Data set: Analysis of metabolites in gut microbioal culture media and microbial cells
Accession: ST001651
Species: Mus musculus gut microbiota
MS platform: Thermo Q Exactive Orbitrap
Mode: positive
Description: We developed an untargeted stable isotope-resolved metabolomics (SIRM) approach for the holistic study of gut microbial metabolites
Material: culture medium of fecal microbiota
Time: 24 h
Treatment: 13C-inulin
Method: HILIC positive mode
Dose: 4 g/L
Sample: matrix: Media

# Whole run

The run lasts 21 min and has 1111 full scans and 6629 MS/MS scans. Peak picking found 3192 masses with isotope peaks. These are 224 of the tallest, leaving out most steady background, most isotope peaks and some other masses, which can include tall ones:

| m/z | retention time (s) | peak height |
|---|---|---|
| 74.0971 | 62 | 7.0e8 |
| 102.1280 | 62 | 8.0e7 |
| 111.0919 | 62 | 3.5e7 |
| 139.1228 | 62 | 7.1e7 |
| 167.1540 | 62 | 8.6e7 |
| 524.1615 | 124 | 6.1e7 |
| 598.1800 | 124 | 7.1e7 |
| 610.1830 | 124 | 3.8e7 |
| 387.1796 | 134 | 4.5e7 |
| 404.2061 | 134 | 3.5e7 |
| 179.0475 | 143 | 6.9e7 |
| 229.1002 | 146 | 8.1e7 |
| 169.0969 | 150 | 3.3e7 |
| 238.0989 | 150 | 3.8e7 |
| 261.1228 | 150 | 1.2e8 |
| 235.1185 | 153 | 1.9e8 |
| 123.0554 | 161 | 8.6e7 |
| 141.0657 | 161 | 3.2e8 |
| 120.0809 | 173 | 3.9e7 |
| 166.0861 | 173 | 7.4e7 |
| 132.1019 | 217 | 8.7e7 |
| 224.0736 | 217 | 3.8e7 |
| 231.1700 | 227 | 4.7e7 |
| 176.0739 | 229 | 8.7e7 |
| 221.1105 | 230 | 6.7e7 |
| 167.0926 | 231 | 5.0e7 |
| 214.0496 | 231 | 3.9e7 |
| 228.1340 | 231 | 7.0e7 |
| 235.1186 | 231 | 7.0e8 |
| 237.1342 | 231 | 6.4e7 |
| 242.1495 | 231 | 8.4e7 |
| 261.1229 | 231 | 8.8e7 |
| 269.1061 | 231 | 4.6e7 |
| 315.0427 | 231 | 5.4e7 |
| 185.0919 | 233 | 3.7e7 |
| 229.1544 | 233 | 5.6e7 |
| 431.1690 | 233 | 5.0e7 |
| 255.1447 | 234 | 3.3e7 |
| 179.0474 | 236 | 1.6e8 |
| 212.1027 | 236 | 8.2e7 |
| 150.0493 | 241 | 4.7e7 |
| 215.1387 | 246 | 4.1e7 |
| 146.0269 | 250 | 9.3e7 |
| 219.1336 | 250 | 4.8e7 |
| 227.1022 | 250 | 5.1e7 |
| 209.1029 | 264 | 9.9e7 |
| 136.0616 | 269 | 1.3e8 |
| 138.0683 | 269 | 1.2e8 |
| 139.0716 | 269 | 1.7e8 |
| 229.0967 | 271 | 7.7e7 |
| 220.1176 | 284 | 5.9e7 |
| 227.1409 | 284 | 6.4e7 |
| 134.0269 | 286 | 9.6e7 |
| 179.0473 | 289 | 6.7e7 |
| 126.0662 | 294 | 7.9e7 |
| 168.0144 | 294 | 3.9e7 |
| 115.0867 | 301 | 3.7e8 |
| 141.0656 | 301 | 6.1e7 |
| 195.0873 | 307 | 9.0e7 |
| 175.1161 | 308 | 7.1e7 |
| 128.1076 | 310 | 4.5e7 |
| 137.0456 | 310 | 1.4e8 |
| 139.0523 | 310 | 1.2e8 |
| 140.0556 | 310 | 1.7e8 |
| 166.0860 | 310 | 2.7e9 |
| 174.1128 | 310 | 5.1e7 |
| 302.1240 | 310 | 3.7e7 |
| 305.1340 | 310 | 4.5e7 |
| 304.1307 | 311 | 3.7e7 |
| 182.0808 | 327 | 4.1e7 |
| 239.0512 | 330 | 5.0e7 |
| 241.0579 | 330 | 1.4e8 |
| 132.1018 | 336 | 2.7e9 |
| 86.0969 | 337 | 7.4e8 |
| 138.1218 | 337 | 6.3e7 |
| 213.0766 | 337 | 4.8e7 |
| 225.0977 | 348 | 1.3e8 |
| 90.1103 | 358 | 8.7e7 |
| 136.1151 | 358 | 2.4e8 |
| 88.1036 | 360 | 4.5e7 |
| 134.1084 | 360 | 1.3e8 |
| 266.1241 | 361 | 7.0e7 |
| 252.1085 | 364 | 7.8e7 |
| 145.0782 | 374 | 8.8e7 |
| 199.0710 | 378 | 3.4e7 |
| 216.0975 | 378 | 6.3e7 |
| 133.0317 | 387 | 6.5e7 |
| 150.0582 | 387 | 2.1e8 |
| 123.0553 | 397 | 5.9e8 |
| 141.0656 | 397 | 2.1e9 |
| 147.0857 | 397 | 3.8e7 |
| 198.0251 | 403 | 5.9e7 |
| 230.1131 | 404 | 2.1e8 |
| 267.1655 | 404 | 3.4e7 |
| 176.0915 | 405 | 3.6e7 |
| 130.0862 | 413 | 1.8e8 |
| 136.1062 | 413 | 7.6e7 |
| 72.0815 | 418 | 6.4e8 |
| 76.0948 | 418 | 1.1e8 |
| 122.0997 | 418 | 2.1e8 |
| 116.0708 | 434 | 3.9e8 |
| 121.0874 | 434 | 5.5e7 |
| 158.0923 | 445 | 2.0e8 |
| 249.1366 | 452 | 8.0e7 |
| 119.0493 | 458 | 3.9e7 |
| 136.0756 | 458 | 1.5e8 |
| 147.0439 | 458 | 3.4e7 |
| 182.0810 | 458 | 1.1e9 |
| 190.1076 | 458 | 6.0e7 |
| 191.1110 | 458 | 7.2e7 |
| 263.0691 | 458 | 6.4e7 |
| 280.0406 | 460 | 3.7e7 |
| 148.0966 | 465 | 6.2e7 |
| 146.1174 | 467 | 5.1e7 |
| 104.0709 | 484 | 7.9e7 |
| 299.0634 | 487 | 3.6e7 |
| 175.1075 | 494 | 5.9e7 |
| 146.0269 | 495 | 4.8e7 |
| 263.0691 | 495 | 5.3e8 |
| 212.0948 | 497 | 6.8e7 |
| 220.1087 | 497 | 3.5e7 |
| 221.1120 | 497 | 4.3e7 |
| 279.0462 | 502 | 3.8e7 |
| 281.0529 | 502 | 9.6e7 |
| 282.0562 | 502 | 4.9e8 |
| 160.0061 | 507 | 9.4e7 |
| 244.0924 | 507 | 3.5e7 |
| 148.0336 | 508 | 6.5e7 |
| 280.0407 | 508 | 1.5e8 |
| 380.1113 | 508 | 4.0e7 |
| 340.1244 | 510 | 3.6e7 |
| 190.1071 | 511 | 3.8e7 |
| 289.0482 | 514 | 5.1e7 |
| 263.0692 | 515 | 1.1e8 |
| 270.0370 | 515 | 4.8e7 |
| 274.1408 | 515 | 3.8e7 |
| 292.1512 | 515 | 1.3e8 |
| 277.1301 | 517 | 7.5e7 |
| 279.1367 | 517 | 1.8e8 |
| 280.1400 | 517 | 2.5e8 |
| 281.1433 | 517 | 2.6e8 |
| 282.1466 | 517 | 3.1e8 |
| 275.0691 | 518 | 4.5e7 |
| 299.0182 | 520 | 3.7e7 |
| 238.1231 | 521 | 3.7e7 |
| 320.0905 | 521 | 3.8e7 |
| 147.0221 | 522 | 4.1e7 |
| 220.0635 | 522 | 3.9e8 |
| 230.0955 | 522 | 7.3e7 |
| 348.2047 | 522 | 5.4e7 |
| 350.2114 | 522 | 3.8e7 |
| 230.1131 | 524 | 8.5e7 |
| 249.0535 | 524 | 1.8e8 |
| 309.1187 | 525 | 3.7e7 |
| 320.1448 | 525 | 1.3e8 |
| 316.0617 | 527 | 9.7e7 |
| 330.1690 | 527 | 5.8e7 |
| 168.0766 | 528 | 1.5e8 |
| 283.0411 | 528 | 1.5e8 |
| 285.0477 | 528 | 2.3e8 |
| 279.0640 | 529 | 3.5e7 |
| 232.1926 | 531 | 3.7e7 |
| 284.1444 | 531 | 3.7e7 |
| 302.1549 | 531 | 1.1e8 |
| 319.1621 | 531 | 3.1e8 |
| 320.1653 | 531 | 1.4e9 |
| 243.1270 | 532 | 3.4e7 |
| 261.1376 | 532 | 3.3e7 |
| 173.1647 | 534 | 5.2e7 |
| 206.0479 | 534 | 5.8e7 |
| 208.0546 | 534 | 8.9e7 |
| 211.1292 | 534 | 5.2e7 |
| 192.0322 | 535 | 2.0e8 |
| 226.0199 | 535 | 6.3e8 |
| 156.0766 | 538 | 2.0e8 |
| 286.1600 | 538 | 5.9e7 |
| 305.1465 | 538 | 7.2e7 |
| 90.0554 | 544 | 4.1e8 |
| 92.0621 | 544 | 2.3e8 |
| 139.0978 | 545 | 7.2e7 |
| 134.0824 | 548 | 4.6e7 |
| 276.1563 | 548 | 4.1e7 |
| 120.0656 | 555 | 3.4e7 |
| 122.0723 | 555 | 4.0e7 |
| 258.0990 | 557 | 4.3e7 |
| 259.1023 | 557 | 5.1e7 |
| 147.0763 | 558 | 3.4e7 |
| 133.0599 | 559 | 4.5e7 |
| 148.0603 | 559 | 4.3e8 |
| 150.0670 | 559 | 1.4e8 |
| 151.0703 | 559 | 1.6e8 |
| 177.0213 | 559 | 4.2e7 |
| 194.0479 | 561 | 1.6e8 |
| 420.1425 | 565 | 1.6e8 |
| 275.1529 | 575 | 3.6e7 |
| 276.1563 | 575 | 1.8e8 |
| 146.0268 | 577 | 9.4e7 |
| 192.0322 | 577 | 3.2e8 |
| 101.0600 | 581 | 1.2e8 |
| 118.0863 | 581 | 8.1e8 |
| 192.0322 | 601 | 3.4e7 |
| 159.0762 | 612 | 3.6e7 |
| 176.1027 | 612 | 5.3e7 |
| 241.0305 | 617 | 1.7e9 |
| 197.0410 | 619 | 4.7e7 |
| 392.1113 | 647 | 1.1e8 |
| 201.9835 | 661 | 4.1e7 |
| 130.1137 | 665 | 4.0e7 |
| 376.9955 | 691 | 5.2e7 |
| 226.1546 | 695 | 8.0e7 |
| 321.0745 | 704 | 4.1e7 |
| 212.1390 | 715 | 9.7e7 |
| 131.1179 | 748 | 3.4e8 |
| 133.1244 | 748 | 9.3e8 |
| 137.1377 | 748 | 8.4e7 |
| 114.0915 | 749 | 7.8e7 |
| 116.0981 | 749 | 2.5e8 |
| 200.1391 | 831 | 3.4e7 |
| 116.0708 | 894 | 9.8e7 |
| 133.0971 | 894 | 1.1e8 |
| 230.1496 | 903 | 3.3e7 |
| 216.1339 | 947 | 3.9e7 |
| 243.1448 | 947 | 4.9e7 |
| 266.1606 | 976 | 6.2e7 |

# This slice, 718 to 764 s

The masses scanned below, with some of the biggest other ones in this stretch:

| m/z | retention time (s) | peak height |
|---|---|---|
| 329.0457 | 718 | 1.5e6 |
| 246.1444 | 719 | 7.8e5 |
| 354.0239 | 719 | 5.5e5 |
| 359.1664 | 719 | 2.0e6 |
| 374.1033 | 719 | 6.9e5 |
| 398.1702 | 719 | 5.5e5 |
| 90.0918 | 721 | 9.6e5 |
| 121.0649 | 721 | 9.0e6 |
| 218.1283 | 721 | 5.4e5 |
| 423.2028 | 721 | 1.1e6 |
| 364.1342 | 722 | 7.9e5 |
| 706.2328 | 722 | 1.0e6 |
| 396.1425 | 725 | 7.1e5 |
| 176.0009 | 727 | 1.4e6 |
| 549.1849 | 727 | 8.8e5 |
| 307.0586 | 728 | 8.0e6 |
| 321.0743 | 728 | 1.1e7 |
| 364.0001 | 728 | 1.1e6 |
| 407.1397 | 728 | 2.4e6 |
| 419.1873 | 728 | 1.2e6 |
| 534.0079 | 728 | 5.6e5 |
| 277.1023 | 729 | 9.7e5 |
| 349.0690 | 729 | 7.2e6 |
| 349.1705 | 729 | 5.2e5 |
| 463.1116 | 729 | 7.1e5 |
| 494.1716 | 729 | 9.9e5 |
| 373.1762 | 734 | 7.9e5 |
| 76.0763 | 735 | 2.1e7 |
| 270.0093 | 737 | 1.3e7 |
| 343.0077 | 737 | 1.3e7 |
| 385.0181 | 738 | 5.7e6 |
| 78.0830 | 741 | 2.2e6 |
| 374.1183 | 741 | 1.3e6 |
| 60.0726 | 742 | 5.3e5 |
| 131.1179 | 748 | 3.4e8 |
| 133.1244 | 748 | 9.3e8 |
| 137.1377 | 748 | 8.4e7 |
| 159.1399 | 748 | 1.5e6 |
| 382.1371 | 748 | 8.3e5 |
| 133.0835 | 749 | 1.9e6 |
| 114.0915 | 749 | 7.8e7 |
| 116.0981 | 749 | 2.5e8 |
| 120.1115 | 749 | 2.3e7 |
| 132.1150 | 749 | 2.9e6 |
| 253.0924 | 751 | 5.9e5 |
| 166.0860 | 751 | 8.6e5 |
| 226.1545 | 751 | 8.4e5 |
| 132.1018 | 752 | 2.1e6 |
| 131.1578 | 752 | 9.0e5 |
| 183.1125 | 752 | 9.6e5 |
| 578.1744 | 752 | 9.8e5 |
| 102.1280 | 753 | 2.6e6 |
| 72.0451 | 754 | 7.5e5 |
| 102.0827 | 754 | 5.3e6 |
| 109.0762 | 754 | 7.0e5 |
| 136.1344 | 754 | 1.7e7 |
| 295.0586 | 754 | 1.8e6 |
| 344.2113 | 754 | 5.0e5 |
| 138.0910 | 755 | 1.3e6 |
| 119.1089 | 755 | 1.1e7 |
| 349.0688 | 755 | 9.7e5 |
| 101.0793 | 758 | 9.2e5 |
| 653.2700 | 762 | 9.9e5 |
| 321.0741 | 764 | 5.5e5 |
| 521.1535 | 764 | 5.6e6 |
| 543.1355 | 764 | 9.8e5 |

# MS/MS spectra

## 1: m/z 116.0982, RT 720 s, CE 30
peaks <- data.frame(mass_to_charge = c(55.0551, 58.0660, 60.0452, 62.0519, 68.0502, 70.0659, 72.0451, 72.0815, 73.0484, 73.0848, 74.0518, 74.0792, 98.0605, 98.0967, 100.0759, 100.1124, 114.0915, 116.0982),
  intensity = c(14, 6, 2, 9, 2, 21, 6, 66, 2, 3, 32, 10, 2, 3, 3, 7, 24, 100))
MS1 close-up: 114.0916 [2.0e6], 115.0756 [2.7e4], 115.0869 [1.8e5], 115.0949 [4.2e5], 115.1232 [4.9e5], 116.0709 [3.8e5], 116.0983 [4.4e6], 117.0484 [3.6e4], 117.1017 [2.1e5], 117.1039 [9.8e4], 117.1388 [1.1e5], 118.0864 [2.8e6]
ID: Precursor loses C3H6 to 74.0518.

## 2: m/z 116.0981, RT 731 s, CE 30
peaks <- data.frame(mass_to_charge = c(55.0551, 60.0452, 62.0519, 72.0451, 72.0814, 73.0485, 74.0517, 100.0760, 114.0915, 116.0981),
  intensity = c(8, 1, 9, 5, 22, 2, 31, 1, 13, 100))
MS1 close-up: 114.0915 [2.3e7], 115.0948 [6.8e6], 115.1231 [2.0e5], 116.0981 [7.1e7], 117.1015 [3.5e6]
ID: Ion formula probably C6H12NO+. The selected precursor is its M+2 isotope peak. (p = 0.62)

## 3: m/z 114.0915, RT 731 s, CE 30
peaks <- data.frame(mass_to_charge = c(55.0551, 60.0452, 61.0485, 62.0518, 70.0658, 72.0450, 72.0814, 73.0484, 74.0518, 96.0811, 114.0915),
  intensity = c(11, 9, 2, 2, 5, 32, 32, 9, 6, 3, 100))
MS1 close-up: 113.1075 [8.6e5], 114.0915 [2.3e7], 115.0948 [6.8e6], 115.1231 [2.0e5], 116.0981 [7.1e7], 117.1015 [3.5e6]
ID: Precursor loses C2H2O to 72.0814, C3H6 to 72.0450. Fragments with one fitting formula: 96.0811 C6H10N+, 72.0814 C4H10N+, 72.0450 C3H6NO+, 70.0658 C4H8N+. Often a marker: 70.0658 (proline immonium); isomers are possible.

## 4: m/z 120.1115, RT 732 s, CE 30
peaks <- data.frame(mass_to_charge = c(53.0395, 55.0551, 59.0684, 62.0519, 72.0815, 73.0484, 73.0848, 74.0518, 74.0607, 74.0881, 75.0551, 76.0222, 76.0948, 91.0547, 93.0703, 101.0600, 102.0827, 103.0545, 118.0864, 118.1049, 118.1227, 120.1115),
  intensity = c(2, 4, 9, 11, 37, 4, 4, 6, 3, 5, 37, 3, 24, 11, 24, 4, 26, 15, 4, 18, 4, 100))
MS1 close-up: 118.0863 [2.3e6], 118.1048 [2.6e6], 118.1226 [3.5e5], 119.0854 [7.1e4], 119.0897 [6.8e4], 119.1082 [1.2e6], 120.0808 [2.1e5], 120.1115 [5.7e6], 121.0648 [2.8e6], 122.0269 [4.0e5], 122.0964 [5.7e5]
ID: Fragments with one fitting formula: 75.0551 C2H7N2O+.

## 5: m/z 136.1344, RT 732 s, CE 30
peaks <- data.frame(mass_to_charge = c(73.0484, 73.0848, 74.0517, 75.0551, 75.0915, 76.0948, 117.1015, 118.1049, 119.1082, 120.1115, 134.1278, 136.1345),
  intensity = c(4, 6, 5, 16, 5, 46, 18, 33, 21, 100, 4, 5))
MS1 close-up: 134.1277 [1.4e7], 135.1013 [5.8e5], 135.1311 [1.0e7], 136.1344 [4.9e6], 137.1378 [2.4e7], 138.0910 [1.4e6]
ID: Precursor loses NH3 to 119.1082.

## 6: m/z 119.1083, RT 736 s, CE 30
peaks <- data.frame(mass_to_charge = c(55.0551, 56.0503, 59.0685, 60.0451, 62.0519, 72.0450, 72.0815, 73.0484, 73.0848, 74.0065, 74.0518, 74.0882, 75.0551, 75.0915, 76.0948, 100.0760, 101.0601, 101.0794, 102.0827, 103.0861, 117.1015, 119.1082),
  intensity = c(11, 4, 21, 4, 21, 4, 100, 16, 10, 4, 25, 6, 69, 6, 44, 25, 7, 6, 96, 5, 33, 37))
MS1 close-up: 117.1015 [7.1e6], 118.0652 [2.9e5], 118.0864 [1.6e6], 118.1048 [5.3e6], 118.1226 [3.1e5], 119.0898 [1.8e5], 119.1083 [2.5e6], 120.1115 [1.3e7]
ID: Precursor loses NH3 to 102.0827, C2H7N to 74.0518.

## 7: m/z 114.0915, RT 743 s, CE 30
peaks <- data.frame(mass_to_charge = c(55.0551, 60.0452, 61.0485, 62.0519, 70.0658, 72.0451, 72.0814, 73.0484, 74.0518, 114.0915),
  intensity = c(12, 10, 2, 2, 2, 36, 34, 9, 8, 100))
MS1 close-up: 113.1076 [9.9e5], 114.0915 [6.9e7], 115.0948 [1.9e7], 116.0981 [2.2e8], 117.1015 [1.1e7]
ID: Precursor loses C2H2O to 72.0814, C3H6 to 72.0451. Fragments with one fitting formula: 72.0814 C4H10N+, 72.0451 C3H6NO+, 70.0658 C4H8N+.

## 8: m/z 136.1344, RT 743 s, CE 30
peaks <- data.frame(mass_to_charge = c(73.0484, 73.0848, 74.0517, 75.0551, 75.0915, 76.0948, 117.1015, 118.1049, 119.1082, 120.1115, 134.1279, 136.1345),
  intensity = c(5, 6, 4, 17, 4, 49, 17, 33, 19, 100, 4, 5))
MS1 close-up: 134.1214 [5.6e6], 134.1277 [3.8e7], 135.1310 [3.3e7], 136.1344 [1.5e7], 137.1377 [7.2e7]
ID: Precursor loses NH3 to 119.1082.

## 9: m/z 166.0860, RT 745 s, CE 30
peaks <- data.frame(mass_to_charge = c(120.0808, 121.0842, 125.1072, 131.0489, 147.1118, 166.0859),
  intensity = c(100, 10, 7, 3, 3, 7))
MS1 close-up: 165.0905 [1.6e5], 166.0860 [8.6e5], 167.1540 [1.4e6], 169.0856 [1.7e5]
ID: Likely Phenylalanine, NC(Cc1ccccc1)C(=O)O (C9H11NO2, [M+H]+). (p = 0.89). Likely class: Carboxylic acids and derivatives.
Fragment ions:
- 166.0859 = precursor
- 120.0808 = C8H10N+ phenylalanine immonium
Chance of each structure for C9H11NO2 [M+H]+:
- Phenylalanine, NC(Cc1ccccc1)C(=O)O, p=0.89
- none of these, p=0.11

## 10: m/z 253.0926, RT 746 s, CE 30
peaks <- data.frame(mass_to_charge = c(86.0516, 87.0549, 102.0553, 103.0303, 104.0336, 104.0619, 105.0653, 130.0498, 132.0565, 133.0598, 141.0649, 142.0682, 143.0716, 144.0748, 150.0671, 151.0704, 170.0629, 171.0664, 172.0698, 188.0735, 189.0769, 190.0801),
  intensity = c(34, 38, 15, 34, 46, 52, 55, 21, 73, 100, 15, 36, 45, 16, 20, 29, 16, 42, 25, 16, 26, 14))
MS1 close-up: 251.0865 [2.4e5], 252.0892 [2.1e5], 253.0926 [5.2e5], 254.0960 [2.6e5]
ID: Precursor loses CH2O2 + H2O to 189.0769. Fragments with one fitting formula: 130.0498 C5H8NO3+, 105.0653 C3H9N2O2+, 102.0553 C4H8NO2+, 87.0549 C3H7N2O+.

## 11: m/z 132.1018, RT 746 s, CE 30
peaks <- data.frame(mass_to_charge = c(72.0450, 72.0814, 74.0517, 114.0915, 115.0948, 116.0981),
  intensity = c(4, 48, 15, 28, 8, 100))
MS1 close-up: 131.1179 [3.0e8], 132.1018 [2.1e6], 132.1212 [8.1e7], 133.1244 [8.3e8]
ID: Precursor loses C2H4O2 to 72.0814. Fragments with one fitting formula: 114.0915 C6H12NO+, 72.0814 C4H10N+. The spectrum may be mixed.

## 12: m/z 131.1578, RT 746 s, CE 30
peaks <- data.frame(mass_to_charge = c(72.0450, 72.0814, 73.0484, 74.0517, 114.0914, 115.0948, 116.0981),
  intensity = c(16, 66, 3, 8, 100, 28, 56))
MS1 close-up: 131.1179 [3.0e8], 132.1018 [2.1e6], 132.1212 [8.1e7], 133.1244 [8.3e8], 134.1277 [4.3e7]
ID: No annotation. The spectrum may be mixed.

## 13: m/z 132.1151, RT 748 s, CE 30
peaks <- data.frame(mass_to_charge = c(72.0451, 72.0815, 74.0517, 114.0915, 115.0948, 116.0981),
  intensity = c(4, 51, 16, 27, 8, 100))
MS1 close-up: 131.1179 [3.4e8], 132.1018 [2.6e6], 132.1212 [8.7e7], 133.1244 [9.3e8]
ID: Fragments with one fitting formula: 72.0815 C4H10N+. The spectrum may be mixed.

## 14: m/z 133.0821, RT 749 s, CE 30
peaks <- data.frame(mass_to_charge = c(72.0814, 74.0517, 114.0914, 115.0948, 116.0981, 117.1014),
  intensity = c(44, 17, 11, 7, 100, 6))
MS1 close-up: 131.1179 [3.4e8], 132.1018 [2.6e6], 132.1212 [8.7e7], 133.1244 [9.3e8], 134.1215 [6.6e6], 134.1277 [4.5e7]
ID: Unknown. The spectrum may be mixed.

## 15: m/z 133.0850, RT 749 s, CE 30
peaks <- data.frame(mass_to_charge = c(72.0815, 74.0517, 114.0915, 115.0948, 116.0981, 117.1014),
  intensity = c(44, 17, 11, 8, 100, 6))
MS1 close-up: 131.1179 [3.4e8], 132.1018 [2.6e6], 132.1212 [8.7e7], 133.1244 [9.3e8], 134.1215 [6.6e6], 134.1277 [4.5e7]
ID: Fragments with one fitting formula: 72.0815 C4H10N+. The spectrum may be mixed.

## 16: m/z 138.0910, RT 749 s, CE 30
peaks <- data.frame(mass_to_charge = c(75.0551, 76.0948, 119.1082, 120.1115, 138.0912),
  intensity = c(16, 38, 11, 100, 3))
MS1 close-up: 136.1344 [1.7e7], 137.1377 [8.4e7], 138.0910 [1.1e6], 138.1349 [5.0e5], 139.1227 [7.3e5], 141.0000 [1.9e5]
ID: Composition C8H12NO+; not identified further. This scan alone may not settle the call. Much of the strong signal is not assigned to this ion.

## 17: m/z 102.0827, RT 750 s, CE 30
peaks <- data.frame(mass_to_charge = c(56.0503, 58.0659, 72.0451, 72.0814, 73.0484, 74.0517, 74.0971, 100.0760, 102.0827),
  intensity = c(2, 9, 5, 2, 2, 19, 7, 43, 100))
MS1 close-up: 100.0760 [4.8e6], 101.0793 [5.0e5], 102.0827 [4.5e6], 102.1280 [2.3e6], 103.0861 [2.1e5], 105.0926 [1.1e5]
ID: Ion formula probably C5H10NO+. The selected precursor is its M+2 isotope peak. (p = 0.50)

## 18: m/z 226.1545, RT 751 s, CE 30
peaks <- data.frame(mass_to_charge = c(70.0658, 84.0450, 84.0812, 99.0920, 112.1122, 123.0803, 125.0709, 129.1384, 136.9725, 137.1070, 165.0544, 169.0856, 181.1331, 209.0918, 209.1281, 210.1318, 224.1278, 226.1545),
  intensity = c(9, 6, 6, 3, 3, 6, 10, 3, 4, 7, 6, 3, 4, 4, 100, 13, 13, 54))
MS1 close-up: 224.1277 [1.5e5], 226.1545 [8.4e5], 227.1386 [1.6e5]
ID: Ion C11H20N3O2+, likely [M+H]+ of C11H19N3O2; structure open. (p = 0.80).
Fragment ions:
- 226.1545 = precursor
- 209.1281 = C11H17N2O2+ (loss of NH3)
- 181.1331 = C10H17N2O+ (loss of CH3NO)
- 137.1070 = C8H13N2+ (loss of C3H7NO2)
- 125.0709 = C6H9N2O+
- 123.0803 = C8H11O+
- 84.0812 = C5H10N+
- 84.0450 = C4H6NO+
- 70.0658 = C4H8N+

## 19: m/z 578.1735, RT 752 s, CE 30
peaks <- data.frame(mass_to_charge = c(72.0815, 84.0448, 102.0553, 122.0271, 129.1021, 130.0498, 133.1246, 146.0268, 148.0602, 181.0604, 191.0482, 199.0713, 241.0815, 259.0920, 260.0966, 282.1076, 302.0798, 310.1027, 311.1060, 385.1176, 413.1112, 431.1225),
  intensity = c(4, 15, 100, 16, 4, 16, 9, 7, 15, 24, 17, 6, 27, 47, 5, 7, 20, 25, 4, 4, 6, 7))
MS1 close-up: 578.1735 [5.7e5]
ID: Fragments with one fitting formula: 130.0498 C5H8NO3+, 102.0553 C4H8NO2+, 84.0448 C4H6NO+. Often a marker: 84.0448 (glutamate or glutamine fragment); isomers are possible.

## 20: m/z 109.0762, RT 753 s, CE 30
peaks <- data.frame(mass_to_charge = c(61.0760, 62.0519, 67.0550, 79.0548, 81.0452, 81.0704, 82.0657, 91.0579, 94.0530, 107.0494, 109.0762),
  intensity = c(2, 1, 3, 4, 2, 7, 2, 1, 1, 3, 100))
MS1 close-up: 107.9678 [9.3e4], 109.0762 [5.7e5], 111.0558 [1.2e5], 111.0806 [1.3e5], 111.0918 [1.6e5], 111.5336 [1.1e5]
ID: Ion C6H9N2+, likely [M+H]+ of C6H8N2; structure open.

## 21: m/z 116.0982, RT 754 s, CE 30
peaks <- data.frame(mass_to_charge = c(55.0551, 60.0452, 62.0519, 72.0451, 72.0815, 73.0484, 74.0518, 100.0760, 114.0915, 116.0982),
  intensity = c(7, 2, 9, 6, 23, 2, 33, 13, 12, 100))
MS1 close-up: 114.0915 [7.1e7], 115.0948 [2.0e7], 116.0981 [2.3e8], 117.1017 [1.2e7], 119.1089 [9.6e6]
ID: Precursor loses C3H6 to 74.0518.

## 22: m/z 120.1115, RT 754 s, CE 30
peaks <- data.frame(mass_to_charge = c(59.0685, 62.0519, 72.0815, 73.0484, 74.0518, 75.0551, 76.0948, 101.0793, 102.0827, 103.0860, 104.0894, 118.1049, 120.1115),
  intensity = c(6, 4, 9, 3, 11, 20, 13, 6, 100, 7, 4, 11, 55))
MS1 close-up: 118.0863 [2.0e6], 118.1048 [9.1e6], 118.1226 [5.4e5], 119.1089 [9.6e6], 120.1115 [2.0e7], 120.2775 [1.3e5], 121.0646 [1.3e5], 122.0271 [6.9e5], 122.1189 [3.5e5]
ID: Fragments with one fitting formula: 75.0551 C2H7N2O+.

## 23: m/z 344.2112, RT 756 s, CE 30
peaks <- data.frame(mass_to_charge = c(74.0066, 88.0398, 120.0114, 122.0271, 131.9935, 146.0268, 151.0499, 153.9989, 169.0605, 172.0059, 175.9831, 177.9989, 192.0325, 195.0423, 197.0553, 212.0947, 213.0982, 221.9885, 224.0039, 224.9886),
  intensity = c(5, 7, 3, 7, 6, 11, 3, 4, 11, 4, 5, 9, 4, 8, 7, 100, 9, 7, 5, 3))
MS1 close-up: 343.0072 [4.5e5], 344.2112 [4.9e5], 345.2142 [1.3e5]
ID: Fragments with one fitting formula: 88.0398 C3H6NO2+.

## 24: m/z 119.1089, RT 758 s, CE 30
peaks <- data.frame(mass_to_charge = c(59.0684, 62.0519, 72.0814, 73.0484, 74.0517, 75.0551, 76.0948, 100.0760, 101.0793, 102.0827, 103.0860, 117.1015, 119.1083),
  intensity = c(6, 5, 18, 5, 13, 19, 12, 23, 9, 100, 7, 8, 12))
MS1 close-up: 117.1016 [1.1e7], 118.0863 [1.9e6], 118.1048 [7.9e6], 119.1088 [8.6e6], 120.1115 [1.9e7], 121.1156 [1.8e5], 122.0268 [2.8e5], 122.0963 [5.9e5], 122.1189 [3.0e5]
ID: Ion formula probably C5H13N2O+. The selected precursor is its M+2 isotope peak.

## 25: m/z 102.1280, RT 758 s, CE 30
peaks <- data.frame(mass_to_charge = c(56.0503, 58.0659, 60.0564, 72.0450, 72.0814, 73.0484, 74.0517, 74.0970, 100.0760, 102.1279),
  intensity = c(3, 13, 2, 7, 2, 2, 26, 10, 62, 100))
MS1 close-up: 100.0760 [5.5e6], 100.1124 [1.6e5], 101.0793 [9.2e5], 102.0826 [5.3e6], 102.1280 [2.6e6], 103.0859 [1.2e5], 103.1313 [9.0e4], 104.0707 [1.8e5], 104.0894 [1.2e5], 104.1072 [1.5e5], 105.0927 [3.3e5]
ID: Ion formula probably C6H16N+. The spectrum may be mixed.

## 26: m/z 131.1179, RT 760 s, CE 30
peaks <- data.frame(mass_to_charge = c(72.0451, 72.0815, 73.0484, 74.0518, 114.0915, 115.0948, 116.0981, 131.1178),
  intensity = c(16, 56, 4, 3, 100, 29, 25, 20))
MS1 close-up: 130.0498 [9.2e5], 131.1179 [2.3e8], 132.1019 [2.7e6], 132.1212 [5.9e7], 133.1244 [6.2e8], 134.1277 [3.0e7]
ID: Neutral formula C6H14N2O ([M+H]+); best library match N-acetylputrescine, SMILES CC(=O)NCCCCN. Belongs to Organic acids and derivatives / Carboximidic acids and derivatives.
Fragment ions:
- 131.1178 = precursor
- 114.0915 = C6H12NO+ (loss of NH3)
- 72.0815 = C4H10N+ from *CCCCN
- 72.0451 = C3H6NO+ (loss of C3H9N)

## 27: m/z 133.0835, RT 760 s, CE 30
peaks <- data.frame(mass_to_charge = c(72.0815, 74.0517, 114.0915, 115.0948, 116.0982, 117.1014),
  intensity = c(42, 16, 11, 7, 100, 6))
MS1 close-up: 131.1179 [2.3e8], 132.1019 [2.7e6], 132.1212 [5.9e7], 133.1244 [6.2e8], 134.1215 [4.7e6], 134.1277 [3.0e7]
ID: Unknown. The spectrum may be mixed.

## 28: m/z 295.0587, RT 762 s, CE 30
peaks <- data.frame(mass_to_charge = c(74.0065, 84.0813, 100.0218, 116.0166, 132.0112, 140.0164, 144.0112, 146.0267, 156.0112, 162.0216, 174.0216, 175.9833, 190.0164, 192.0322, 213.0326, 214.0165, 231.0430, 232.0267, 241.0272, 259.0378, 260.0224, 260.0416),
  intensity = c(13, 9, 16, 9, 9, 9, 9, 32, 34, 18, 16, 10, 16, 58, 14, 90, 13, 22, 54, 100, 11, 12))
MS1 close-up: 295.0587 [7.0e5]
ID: Ion C9H15N2O7S+, likely [M+H]+ of C9H14N2O7S; structure open. (p = 0.91).
Fragment ions:
- 260.0224 = C9H10NO6S+ (loss of H2O + NH3)
- 259.0378 = C9H11N2O5S+ (loss of 2 H2O)
- 241.0272 = C9H9N2O4S+ (loss of 3 H2O)
- 232.0267 = C8H10NO5S+ (loss of CH5NO2)
- 231.0430 = C8H11N2O4S+ (loss of CH2O2 + H2O)
- 214.0165 = C8H8NO4S+
- 213.0326 = C8H9N2O3S+
- 192.0322 = C6H10NO4S+
- 190.0164 = C6H8NO4S+
- 175.9833 = C4H2NO7+
- 174.0216 = C6H8NO3S+
- 162.0216 = C5H8NO3S+
- 156.0112 = C6H6NO2S+
- 146.0267 = C5H8NO2S+
- 144.0112 = C5H6NO2S+
- 140.0164 = C6H6NOS+
- 132.0112 = C4H6NO2S+
- 116.0166 = C4H6NOS+
- 100.0218 = C4H6NS+
- 84.0813 = C5H10N+
- 74.0065 = C2H4NS+

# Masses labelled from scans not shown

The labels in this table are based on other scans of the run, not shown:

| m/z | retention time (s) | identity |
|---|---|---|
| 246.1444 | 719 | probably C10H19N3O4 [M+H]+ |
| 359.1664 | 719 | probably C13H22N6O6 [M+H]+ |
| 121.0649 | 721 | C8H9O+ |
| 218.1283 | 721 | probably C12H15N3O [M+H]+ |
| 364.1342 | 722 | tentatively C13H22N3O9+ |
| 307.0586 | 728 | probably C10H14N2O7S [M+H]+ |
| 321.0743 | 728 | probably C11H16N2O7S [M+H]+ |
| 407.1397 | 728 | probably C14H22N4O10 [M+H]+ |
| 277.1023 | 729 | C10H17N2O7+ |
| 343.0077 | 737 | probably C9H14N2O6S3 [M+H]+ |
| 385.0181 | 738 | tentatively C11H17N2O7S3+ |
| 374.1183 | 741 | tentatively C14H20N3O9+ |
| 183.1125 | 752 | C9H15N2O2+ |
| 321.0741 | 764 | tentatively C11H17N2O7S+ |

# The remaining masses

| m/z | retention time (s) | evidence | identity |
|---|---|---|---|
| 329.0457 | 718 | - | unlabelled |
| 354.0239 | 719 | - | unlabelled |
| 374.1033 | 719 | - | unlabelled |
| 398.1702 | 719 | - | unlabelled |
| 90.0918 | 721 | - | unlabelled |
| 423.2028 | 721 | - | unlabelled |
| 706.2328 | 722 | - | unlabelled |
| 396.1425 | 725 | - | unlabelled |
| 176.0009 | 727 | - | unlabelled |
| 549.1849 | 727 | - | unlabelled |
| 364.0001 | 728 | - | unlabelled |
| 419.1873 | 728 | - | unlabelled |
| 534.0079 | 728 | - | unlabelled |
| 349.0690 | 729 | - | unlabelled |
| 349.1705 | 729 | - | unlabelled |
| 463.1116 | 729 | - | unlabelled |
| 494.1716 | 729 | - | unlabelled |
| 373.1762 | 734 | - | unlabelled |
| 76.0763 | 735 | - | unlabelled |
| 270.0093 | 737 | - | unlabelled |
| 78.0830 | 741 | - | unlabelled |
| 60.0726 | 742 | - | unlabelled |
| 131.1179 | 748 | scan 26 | putatively N-acetylputrescine, C6H14N2O [M+H]+ |
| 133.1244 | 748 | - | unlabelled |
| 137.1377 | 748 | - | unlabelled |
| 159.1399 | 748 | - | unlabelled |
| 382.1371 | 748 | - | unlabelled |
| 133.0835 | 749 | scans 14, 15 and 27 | unlabelled |
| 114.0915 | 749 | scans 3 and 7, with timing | probably [M+H-NH3]+ of the molecule that gives 131.1179 (putatively N-acetylputrescine) |
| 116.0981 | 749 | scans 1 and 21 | unlabelled |
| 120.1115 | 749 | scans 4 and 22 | unlabelled |
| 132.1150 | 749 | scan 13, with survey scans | probably an isotope peak of 131.1179 |
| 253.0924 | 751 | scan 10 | unlabelled |
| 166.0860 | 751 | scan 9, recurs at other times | likely Phenylalanine, C9H11NO2 [M+H]+ (perhaps background, or a peak's tail) |
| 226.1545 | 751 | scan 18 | probably C11H19N3O2 [M+H]+ |
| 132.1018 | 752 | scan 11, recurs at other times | unlabelled (perhaps background, or a peak's tail) |
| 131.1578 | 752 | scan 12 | unlabelled |
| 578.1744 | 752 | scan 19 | unlabelled |
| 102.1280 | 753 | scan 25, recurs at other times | tentatively C6H16N+ (the spectrum may be mixed) (perhaps background, or a peak's tail) |
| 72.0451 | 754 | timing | probably an in-source fragment of the molecule that gives 131.1179 (putatively N-acetylputrescine) |
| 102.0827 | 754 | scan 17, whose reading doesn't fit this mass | unlabelled |
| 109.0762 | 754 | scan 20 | probably C6H8N2 [M+H]+ |
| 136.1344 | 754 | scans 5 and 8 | unlabelled |
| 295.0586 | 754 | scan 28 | probably C9H14N2O7S [M+H]+ |
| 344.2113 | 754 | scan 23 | unlabelled |
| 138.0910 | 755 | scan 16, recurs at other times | probably C8H12NO+ (the spectrum may be mixed) (perhaps background, or a peak's tail) |
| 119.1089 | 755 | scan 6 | unlabelled |
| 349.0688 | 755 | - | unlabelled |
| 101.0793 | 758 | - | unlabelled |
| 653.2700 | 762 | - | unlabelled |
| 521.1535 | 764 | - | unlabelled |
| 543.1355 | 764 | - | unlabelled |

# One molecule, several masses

- At 748 s, 3 masses probably come from one molecule, putatively N-acetylputrescine (C6H14N2O): 131.1179 [M+H]+, 114.0915 [M+H-NH3]+ and 72.0451 fragment.